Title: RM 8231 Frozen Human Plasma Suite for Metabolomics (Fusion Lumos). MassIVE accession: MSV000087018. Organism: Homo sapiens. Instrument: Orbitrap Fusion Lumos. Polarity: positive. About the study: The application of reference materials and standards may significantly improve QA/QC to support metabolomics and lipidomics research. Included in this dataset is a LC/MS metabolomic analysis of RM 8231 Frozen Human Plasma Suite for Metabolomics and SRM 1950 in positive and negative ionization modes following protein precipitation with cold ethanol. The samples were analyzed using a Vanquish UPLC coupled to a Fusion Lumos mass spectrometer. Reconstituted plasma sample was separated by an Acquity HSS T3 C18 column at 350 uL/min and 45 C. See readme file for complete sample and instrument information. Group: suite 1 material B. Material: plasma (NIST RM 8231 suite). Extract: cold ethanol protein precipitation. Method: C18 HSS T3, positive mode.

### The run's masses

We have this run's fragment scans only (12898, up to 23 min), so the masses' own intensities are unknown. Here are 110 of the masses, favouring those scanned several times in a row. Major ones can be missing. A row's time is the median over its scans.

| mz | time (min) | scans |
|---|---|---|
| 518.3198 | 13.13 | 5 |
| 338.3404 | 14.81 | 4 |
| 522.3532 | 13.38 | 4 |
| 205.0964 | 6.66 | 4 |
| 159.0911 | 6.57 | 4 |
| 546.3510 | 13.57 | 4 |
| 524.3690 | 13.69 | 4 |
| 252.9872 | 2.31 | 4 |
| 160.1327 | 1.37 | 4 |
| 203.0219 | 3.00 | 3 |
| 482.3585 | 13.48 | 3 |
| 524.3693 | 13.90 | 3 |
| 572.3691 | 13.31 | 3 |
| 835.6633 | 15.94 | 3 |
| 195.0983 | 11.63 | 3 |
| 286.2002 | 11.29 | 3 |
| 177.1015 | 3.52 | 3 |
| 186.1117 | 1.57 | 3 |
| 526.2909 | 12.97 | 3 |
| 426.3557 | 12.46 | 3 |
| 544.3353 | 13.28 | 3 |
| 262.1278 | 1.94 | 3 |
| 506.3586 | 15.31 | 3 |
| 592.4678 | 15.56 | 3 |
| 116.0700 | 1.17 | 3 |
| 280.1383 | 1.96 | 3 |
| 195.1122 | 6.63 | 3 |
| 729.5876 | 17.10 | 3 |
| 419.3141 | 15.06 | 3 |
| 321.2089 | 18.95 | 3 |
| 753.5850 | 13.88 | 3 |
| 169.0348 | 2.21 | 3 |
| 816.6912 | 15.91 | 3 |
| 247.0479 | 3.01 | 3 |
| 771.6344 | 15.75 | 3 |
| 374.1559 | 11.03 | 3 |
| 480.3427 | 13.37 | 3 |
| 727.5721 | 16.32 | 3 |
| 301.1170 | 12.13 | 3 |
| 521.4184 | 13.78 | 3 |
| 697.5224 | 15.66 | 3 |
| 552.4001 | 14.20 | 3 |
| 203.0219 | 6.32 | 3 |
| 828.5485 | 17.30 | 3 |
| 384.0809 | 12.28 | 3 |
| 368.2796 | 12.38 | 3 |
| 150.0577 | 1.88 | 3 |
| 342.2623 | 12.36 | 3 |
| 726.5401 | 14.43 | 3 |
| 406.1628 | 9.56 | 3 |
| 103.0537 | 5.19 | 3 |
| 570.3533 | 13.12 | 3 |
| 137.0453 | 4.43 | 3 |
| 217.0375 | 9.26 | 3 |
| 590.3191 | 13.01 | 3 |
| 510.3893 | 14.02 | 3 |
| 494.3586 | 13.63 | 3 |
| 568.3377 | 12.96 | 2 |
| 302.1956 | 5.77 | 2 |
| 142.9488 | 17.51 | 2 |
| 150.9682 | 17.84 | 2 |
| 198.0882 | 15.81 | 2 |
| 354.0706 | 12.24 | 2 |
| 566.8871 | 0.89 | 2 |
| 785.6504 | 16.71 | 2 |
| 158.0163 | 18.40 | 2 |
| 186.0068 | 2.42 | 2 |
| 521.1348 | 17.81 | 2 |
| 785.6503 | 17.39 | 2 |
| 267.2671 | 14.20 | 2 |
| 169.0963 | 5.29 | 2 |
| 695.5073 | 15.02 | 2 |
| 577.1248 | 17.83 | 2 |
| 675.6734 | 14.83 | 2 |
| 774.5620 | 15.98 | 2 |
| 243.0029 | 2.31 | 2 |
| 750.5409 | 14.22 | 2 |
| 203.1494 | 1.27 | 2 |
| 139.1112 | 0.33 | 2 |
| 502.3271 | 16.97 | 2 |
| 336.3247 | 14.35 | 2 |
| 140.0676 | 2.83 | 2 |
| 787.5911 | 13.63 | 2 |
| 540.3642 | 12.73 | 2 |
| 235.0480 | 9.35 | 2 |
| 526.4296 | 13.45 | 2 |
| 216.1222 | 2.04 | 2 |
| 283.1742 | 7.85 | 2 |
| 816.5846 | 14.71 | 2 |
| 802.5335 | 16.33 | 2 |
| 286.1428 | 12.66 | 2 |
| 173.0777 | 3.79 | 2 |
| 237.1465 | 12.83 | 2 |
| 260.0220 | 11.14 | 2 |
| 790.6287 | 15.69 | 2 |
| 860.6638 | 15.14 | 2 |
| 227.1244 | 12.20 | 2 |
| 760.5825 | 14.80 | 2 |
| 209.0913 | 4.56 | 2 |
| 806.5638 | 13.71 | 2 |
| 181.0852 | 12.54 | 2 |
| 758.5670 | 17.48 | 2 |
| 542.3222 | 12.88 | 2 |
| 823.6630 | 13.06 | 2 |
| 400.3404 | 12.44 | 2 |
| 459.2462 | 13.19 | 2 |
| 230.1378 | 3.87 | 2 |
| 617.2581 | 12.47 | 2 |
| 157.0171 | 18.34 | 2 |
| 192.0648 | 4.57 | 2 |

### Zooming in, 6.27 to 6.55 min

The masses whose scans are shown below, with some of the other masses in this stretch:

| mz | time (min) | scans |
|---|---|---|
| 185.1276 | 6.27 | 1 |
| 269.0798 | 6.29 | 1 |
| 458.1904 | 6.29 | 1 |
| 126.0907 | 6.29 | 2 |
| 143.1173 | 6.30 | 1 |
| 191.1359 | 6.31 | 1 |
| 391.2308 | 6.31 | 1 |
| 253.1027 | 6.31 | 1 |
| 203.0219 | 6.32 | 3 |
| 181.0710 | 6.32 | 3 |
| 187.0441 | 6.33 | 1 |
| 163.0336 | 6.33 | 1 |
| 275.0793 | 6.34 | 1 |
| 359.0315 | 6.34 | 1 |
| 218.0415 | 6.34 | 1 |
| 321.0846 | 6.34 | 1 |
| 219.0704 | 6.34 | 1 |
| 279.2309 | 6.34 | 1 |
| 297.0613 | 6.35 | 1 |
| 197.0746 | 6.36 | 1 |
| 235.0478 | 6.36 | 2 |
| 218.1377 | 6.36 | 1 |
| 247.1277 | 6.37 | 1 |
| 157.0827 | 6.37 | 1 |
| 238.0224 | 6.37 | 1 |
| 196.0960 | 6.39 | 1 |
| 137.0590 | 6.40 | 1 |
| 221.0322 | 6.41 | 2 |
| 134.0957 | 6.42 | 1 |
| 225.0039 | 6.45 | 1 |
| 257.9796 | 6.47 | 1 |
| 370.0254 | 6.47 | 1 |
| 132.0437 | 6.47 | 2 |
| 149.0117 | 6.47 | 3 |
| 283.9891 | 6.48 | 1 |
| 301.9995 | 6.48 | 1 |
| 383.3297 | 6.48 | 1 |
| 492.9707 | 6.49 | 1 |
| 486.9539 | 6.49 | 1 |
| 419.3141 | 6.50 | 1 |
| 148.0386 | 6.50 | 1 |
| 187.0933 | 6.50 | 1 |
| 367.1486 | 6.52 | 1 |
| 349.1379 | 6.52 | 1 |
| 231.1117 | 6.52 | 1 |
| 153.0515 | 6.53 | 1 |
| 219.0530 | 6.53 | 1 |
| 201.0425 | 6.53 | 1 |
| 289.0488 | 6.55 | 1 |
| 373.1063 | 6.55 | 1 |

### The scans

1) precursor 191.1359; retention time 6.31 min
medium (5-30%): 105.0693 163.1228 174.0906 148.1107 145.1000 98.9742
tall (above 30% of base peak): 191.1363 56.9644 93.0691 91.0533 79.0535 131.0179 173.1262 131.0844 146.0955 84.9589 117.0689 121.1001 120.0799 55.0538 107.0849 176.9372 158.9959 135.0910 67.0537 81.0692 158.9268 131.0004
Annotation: Unassigned.

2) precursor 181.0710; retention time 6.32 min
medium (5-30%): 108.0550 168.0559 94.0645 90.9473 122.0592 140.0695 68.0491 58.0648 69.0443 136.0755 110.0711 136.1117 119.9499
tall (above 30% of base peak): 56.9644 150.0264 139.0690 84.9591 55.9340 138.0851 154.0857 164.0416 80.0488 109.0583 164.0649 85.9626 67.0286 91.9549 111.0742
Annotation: Ion formula probably C7H9N4O2+. Much of the strong signal is not assigned to this ion.

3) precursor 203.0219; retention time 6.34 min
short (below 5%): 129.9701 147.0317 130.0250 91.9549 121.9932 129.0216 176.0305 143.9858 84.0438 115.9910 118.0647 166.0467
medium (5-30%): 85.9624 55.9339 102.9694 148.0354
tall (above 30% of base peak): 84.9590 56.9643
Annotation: Reads as inorganic or metal-containing ion. Estimated probability 0.80.

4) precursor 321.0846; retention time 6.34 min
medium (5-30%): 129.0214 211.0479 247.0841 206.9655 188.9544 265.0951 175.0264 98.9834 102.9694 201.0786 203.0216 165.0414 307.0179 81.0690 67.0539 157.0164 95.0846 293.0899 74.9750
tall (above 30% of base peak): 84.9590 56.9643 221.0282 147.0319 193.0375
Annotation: Probably not a sample metabolite as such: calcium adduct ion, CaC11H21O8+. Estimated probability 0.76.

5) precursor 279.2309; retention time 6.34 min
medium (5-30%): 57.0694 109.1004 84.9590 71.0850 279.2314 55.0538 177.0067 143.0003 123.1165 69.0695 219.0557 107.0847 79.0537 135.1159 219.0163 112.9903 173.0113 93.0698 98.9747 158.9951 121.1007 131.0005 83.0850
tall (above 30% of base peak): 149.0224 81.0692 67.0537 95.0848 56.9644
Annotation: Composition C18H31O2+; not identified further. Estimated probability 1.00. Class: Fatty Acyls.
Fragment ions: 279.2314 precursor | 135.1159 C10H15+ | 123.1165 C9H15+ | 121.1007 C9H13+ | 109.1004 C8H13+ | 107.0847 C8H11+ | 95.0848 C7H11+ | 93.0698 C7H9+ | 83.0850 C6H11+ | 81.0692 C6H9+ | 79.0537 C6H7+ | 71.0850 C5H11+ | 69.0695 C5H9+ | 67.0537 C5H7+ | 57.0694 C4H9+ | 55.0538 C4H7+

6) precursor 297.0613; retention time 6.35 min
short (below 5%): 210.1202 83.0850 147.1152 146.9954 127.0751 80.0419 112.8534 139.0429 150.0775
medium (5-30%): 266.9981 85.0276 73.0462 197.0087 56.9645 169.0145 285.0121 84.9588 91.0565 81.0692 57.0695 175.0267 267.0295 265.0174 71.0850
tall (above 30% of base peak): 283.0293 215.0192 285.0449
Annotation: By mass alone: 85.0276 C4H5O2+, 81.0692 C6H9+, 71.0850 C5H11+, 57.0695 C4H9+.

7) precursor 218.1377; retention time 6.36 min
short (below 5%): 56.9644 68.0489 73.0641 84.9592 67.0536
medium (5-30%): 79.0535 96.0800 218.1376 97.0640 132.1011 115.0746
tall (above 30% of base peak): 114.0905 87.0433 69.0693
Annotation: Composition C10H20NO4+; not identified further. Estimated probability 1.00. Class: Fatty Acyls.
Fragment ions: 218.1376 precursor | 132.1011 C6H14NO2+ loss of C4H6O2 | 115.0746 C6H11O2+ | 114.0905 C6H12NO+ | 97.0640 C6H9O+ | 96.0800 C6H10N+ | 87.0433 C4H7O2+ | 79.0535 C6H7+ | 69.0693 C5H9+

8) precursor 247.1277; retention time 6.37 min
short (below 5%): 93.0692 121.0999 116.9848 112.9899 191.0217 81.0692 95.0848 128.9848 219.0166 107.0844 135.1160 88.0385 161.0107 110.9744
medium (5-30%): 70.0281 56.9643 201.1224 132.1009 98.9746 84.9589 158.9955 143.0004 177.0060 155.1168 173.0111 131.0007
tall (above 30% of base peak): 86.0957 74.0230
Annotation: Likely formula C10H18N2O5 ([M+H]+, ion C10H19N2O5+). Estimated probability 0.99.
Fragment ions: 201.1224 C9H17N2O3+ loss of CH2O2 | 155.1168 C8H15N2O+ loss of C2H4O4 | 132.1009 C6H14NO2+ | 121.0999 C9H13+ | 93.0692 C7H9+ | 86.0957 C5H12N+ | 81.0692 C6H9+ | 74.0230 C2H4NO2+ | 70.0281 C3H4NO+
Chance of each structure for C10H18N2O5 [M+H]+: 18% beta-Aspartylleucine, CC(C)CC(NC(=O)CC(N)C(=O)O)C(=O)O | 5% Leu-Asp, CC(C)CC(N)C(=O)NC(CC(=O)O)C(=O)O | 77% something else

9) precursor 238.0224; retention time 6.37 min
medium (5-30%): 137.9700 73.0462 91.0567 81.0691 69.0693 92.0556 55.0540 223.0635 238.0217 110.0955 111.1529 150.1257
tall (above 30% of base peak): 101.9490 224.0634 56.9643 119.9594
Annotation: No annotation.

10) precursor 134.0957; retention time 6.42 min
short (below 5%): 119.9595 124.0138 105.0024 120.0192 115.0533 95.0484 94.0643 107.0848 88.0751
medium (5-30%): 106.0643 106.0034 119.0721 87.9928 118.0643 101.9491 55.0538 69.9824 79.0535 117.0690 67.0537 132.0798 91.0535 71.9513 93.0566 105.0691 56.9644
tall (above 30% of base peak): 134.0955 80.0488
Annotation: Composition C9H12N+; not identified further. Estimated probability 0.94.
Fragment ions: 134.0955 precursor | 119.0721 C8H9N+• | 118.0643 C8H8N+ loss of CH4 | 117.0690 C9H9+ loss of NH3 | 107.0848 C8H11+ loss of HCN | 106.0643 C7H8N+ loss of C2H4 | 105.0691 C8H9+ loss of CH3N | 94.0643 C6H8N+ loss of C3H4 | 93.0566 C6H7N+• | 91.0535 C7H7+ loss of C2H5N | 80.0488 C5H6N+ loss of C4H6 | 79.0535 C6H7+ loss of C3H5N | 67.0537 C5H7+ loss of C4H5N | 55.0538 C4H7+ loss of C5H5N

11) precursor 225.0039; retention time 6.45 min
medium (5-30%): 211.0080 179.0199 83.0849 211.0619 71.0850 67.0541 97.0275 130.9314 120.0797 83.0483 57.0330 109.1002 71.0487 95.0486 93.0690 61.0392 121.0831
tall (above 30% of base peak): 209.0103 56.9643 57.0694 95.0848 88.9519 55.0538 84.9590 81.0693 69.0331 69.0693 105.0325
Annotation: By mass alone: 97.0275 C5H5O2+, 83.0483 C5H7O+, 69.0693 C5H9+, 69.0331 C4H5O+, 57.0694 C4H9+.

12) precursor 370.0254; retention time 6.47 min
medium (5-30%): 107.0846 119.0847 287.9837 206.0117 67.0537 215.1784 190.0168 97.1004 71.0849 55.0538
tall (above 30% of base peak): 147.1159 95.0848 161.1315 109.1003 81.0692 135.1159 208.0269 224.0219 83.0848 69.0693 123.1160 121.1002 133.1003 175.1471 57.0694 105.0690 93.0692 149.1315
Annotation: By mass alone: 161.1315 C12H17+, 149.1315 C11H17+, 147.1159 C11H15+, 135.1159 C10H15+, 133.1003 C10H13+, 123.1160 C9H15+, 121.1002 C9H13+, 119.0847 C9H11+, 109.1003 C8H13+, 107.0846 C8H11+, 105.0690 C8H9+, 97.1004 C7H13+, 95.0848 C7H11+, 93.0692 C7H9+, 83.0848 C6H11+, 81.0692 C6H9+, 71.0849 C5H11+, 69.0693 C5H9+, 67.0537 C5H7+, 57.0694 C4H9+, 55.0538 C4H7+.

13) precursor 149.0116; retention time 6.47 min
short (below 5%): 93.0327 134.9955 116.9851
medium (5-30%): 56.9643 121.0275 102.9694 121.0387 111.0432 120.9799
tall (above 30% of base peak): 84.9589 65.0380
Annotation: Neutral losses: C2H6O to 102.9694.

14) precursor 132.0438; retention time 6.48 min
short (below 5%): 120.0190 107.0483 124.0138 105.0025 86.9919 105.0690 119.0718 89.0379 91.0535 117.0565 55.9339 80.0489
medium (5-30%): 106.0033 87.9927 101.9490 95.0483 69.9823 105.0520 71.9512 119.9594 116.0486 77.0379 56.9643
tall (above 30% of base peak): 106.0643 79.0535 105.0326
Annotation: Ion formula probably C8H6NO+. Much of the strong signal is not assigned to this ion.

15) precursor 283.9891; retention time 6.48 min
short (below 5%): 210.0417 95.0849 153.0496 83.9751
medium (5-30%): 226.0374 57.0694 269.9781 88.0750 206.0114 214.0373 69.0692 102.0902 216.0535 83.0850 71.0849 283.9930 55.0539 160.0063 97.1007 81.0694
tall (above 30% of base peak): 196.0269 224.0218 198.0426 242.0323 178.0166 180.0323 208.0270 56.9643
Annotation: Reads as metal adduct ion. Estimated probability 0.57.

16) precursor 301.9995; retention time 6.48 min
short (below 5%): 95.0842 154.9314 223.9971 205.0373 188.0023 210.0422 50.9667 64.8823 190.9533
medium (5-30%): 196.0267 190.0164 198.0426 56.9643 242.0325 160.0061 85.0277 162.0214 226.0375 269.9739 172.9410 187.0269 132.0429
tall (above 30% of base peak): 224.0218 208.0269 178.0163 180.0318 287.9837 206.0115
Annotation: Probably not a sample metabolite as such: calcium adduct ion, CaC9H12NO6S+. Estimated probability 0.65.

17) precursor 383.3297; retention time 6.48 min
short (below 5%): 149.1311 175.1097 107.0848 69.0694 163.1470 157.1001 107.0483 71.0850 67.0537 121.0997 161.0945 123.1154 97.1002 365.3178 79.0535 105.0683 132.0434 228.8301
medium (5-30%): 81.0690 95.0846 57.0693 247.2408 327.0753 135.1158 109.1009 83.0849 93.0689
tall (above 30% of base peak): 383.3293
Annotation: [M+H]+ of C27H42O; a weak lead is 3,5-cholestadien-7-one, CC(C)CCCC(C)C1CCC2C3C(=O)C=C4C=CCCC4(C)C3CCC12C or something close to it. Estimated probability 0.51. Class: Steroids and steroid derivatives.
Fragment ions: 383.3293 precursor | 365.3178 C27H41+ loss of H2O | 247.2408 C18H31+ | 175.1097 C12H15O+ | 163.1470 C12H19+ | 161.0945 C11H13O+ | 157.1001 C12H13+ | 149.1311 C11H17+ | 135.1158 C10H15+ | 123.1154 C9H15+ | 121.0997 C9H13+ | 109.1009 C8H13+ | 107.0848 C8H11+ | 107.0483 C7H7O+ | 105.0683 C8H9+ | 97.1002 C7H13+ | 95.0846 C7H11+ | 93.0689 C7H9+ | 83.0849 C6H11+ | 81.0690 C6H9+ | 79.0535 C6H7+ | 71.0850 C5H11+ | 69.0694 C5H9+ | 67.0537 C5H7+ | 57.0693 C4H9+
Chance of each structure for C27H42O [M+H]+: 41% 3,5-cholestadien-7-one, CC(C)CCCC(C)C1CCC2C3C(=O)C=C4C=CCCC4(C)C3CCC12C | 20% CC(C)CCCC(C)C1CCC2C3=CC=C4CC(=O)CCC4(C)C3CCC21C | 6% CC(C)CCCC(C)C1CCC2C3=CC(=O)C4CC=CCC4(C)C3CCC21C | 33% something else

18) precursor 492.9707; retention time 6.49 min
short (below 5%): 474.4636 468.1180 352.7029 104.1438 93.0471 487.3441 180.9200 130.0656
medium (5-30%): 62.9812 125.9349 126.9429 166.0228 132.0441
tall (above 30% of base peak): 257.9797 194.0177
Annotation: Reads as inorganic or metal-containing ion. Estimated probability 0.80.

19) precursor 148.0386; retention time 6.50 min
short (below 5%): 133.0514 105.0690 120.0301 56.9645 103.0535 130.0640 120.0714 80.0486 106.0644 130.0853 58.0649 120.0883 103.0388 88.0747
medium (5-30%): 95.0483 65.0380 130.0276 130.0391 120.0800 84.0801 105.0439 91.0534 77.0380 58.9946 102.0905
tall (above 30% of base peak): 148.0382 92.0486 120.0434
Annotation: Likely formula C8H5NO2 ([M+H]+, ion C8H6NO2+). Estimated probability 0.95. Class: Indoles and derivatives.
Fragment ions: 148.0382 precursor | 120.0434 C7H6NO+ loss of CO | 92.0486 C6H6N+ loss of C2O2 | 77.0380 C6H5+ loss of C2HNO2 | 65.0380 C5H5+ loss of C3HNO2
Chance of each structure for C8H5NO2 [M+H]+: 29% Isatin, O=C1C(O)=Nc2ccccc21 | 8% Phthalimide, O=C1N=C(O)c2ccccc21 | 63% something else

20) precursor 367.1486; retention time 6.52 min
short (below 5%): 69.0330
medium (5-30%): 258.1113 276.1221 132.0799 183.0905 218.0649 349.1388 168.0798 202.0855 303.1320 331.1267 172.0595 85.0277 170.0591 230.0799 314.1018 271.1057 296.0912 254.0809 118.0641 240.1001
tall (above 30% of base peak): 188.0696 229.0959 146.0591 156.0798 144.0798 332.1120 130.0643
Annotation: Formula C17H22N2O7, ion [M+H]+. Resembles 1-beta-D-Glucopyranosyl-L-tryptophan (NC(Cc1cn(C2OC(CO)C(O)C(O)C2O)c2ccccc12)C(=O)O) but not peak for peak; possibly an isomer. (Nucleoside and nucleotide analogues).
Fragment ions: 303.1320 C16H19N2O4+ loss of CH2O2 + H2O | 258.1113 C15H16NO3+ | 240.1001 C15H14NO2+ | 230.0799 C13H12NO3+ | 229.0959 C13H13N2O2+ | 218.0649 C8H12NO6+ | 202.0855 C12H12NO2+ | 188.0696 C11H10NO2+ | 183.0905 C12H11N2+ | 172.0595 C7H10NO4+ | 170.0591 C11H8NO+ | 168.0798 C12H10N+ | 156.0798 C11H10N+ | 146.0591 C9H8NO+ | 144.0798 C10H10N+ | 132.0799 C9H10N+ | 130.0643 C9H8N+ | 118.0641 C8H8N+ | 85.0277 C4H5O2+

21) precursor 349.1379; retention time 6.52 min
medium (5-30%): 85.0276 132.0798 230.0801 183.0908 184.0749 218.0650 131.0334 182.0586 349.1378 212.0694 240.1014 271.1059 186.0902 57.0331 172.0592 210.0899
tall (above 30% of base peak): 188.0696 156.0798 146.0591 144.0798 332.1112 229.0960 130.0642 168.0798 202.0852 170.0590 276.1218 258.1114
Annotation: Comes out with scan 20, and the two masses fit one molecule, C17H22N2O7, as [M+H]+ there and [M+H-H2O]+ here. So this ion is probably C17H21N2O6+.
Fragment ions: 349.1378 precursor | 332.1112 C17H18NO6+ loss of NH3 | 276.1218 C15H18NO4+ loss of C2H3NO2 | 271.1059 C15H15N2O3+ loss of C2H6O3 | 258.1114 C15H16NO3+ loss of C2H5NO3 | 230.0801 C13H12NO3+ | 229.0960 C13H13N2O2+ | 218.0650 C8H12NO6+ | 212.0694 C13H10NO2+ | 210.0899 C14H12NO+ | 202.0852 C12H12NO2+ | 188.0696 C11H10NO2+ | 186.0902 C12H12NO+ | 184.0749 C12H10NO+ | 183.0908 C12H11N2+ | 182.0586 C12H8NO+ | 172.0592 C7H10NO4+ | 170.0590 C11H8NO+ | 168.0798 C12H10N+ | 156.0798 C11H10N+ | 146.0591 C9H8NO+ | 144.0798 C10H10N+ | 132.0798 C9H10N+ | 131.0334 C5H7O4+ | 130.0642 C9H8N+ | 85.0276 C4H5O2+ | 57.0331 C3H5O+

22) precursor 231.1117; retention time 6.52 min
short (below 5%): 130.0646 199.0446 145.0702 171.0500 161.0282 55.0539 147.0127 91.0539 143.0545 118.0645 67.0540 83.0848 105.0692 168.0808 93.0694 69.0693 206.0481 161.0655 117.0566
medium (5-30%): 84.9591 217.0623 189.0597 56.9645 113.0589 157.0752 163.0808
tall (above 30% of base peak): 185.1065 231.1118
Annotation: Likely formula C13H14N2O2 ([M+H]+, ion C13H15N2O2+). Estimated probability 0.93.
Fragment ions: 231.1118 precursor | 185.1065 C12H13N2+ loss of CH2O2 | 157.0752 C10H9N2+ loss of C3H6O2 | 130.0646 C9H8N+ | 113.0589 C6H9O2+
Chance of each structure for C13H14N2O2 [M+H]+: 6% O=C(O)C1CCCN1c1c[nH]c2ccccc12 (in silico) | 4% 2-(4-phenylpyrazol-1-yl)butanoic acid, CCC(C(=O)O)n1cc(-c2ccccc2)cn1 | 3% 1-(1H-indol-2-yl)pyrrolidine-2-carboxylic acid, O=C(O)C1CCCN1c1cc2ccccc2[nH]1 | 87% something else

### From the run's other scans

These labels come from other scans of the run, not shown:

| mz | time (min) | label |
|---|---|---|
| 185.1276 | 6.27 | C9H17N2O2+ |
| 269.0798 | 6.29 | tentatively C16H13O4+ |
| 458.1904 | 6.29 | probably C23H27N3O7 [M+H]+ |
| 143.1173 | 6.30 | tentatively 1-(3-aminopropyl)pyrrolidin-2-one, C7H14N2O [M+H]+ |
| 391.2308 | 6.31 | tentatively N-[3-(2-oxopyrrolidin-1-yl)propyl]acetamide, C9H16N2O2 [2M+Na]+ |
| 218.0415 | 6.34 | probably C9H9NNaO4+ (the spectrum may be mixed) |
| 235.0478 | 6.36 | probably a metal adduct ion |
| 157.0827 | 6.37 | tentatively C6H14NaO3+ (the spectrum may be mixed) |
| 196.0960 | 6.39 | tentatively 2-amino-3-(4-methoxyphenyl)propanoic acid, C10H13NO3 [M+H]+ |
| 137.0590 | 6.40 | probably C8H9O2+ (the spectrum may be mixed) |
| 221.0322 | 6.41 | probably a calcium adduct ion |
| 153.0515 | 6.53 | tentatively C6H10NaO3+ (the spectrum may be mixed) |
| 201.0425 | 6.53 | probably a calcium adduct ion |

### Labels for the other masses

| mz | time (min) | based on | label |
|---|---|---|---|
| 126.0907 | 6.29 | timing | probably [M+H-NH3]+ of the molecule that gives 143.1173 (tentatively 1-(3-aminopropyl)pyrrolidin-2-one) |
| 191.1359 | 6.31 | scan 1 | no label |
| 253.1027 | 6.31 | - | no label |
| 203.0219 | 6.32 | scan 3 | probably an inorganic or metal-containing ion |
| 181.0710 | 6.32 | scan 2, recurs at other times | tentatively C7H9N4O2+ (the spectrum may be mixed) (perhaps background, or a peak's tail) |
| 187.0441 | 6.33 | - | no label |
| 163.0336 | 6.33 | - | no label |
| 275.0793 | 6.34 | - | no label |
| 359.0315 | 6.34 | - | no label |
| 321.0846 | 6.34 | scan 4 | probably a calcium adduct ion |
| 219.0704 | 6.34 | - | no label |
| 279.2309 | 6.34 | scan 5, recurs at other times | C18H31O2+ (perhaps background, or a peak's tail) |
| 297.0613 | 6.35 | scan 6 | no label |
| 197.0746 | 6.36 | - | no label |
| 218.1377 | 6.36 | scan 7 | C10H20NO4+ |
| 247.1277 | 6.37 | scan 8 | probably C10H18N2O5 [M+H]+ |
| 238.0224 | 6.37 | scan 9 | no label |
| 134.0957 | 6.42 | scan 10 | C9H12N+ |
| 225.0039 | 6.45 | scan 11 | no label |
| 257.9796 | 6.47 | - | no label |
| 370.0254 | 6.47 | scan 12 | no label |
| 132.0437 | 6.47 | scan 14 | tentatively C8H6NO+ (the spectrum may be mixed) |
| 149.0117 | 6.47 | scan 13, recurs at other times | no label (perhaps background, or a peak's tail) |
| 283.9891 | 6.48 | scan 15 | probably a metal adduct ion |
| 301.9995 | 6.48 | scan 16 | probably a calcium adduct ion |
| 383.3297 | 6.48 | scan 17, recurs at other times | tentatively 3,5-cholestadien-7-one or an isomer, C27H42O [M+H]+ (perhaps background, or a peak's tail) |
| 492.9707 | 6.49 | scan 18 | probably an inorganic or metal-containing ion |
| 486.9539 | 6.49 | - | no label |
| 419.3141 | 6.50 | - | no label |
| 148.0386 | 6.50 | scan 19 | probably C8H5NO2 [M+H]+ |
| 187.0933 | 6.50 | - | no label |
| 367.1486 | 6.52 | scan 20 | tentatively 1-beta-D-Glucopyranosyl-L-tryptophan or an isomer, C17H22N2O7 [M+H]+ |
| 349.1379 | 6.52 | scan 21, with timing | probably [M+H-H2O]+ of the molecule that gives 367.1486 (tentatively 1-beta-D-Glucopyranosyl-L-tryptophan or an isomer) |
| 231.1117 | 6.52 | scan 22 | probably C13H14N2O2 [M+H]+ |
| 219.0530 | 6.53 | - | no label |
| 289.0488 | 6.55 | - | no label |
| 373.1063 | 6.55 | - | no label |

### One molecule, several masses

- At 6.30 min, 2 masses probably come from one molecule, tentatively 1-(3-aminopropyl)pyrrolidin-2-one (C7H14N2O): 143.1173 [M+H]+ and 126.0907 [M+H-NH3]+.
- At 6.52 min, 2 masses probably come from one molecule, tentatively 1-beta-D-Glucopyranosyl-L-tryptophan or an isomer (C17H22N2O7): 367.1486 [M+H]+ and 349.1379 [M+H-H2O]+.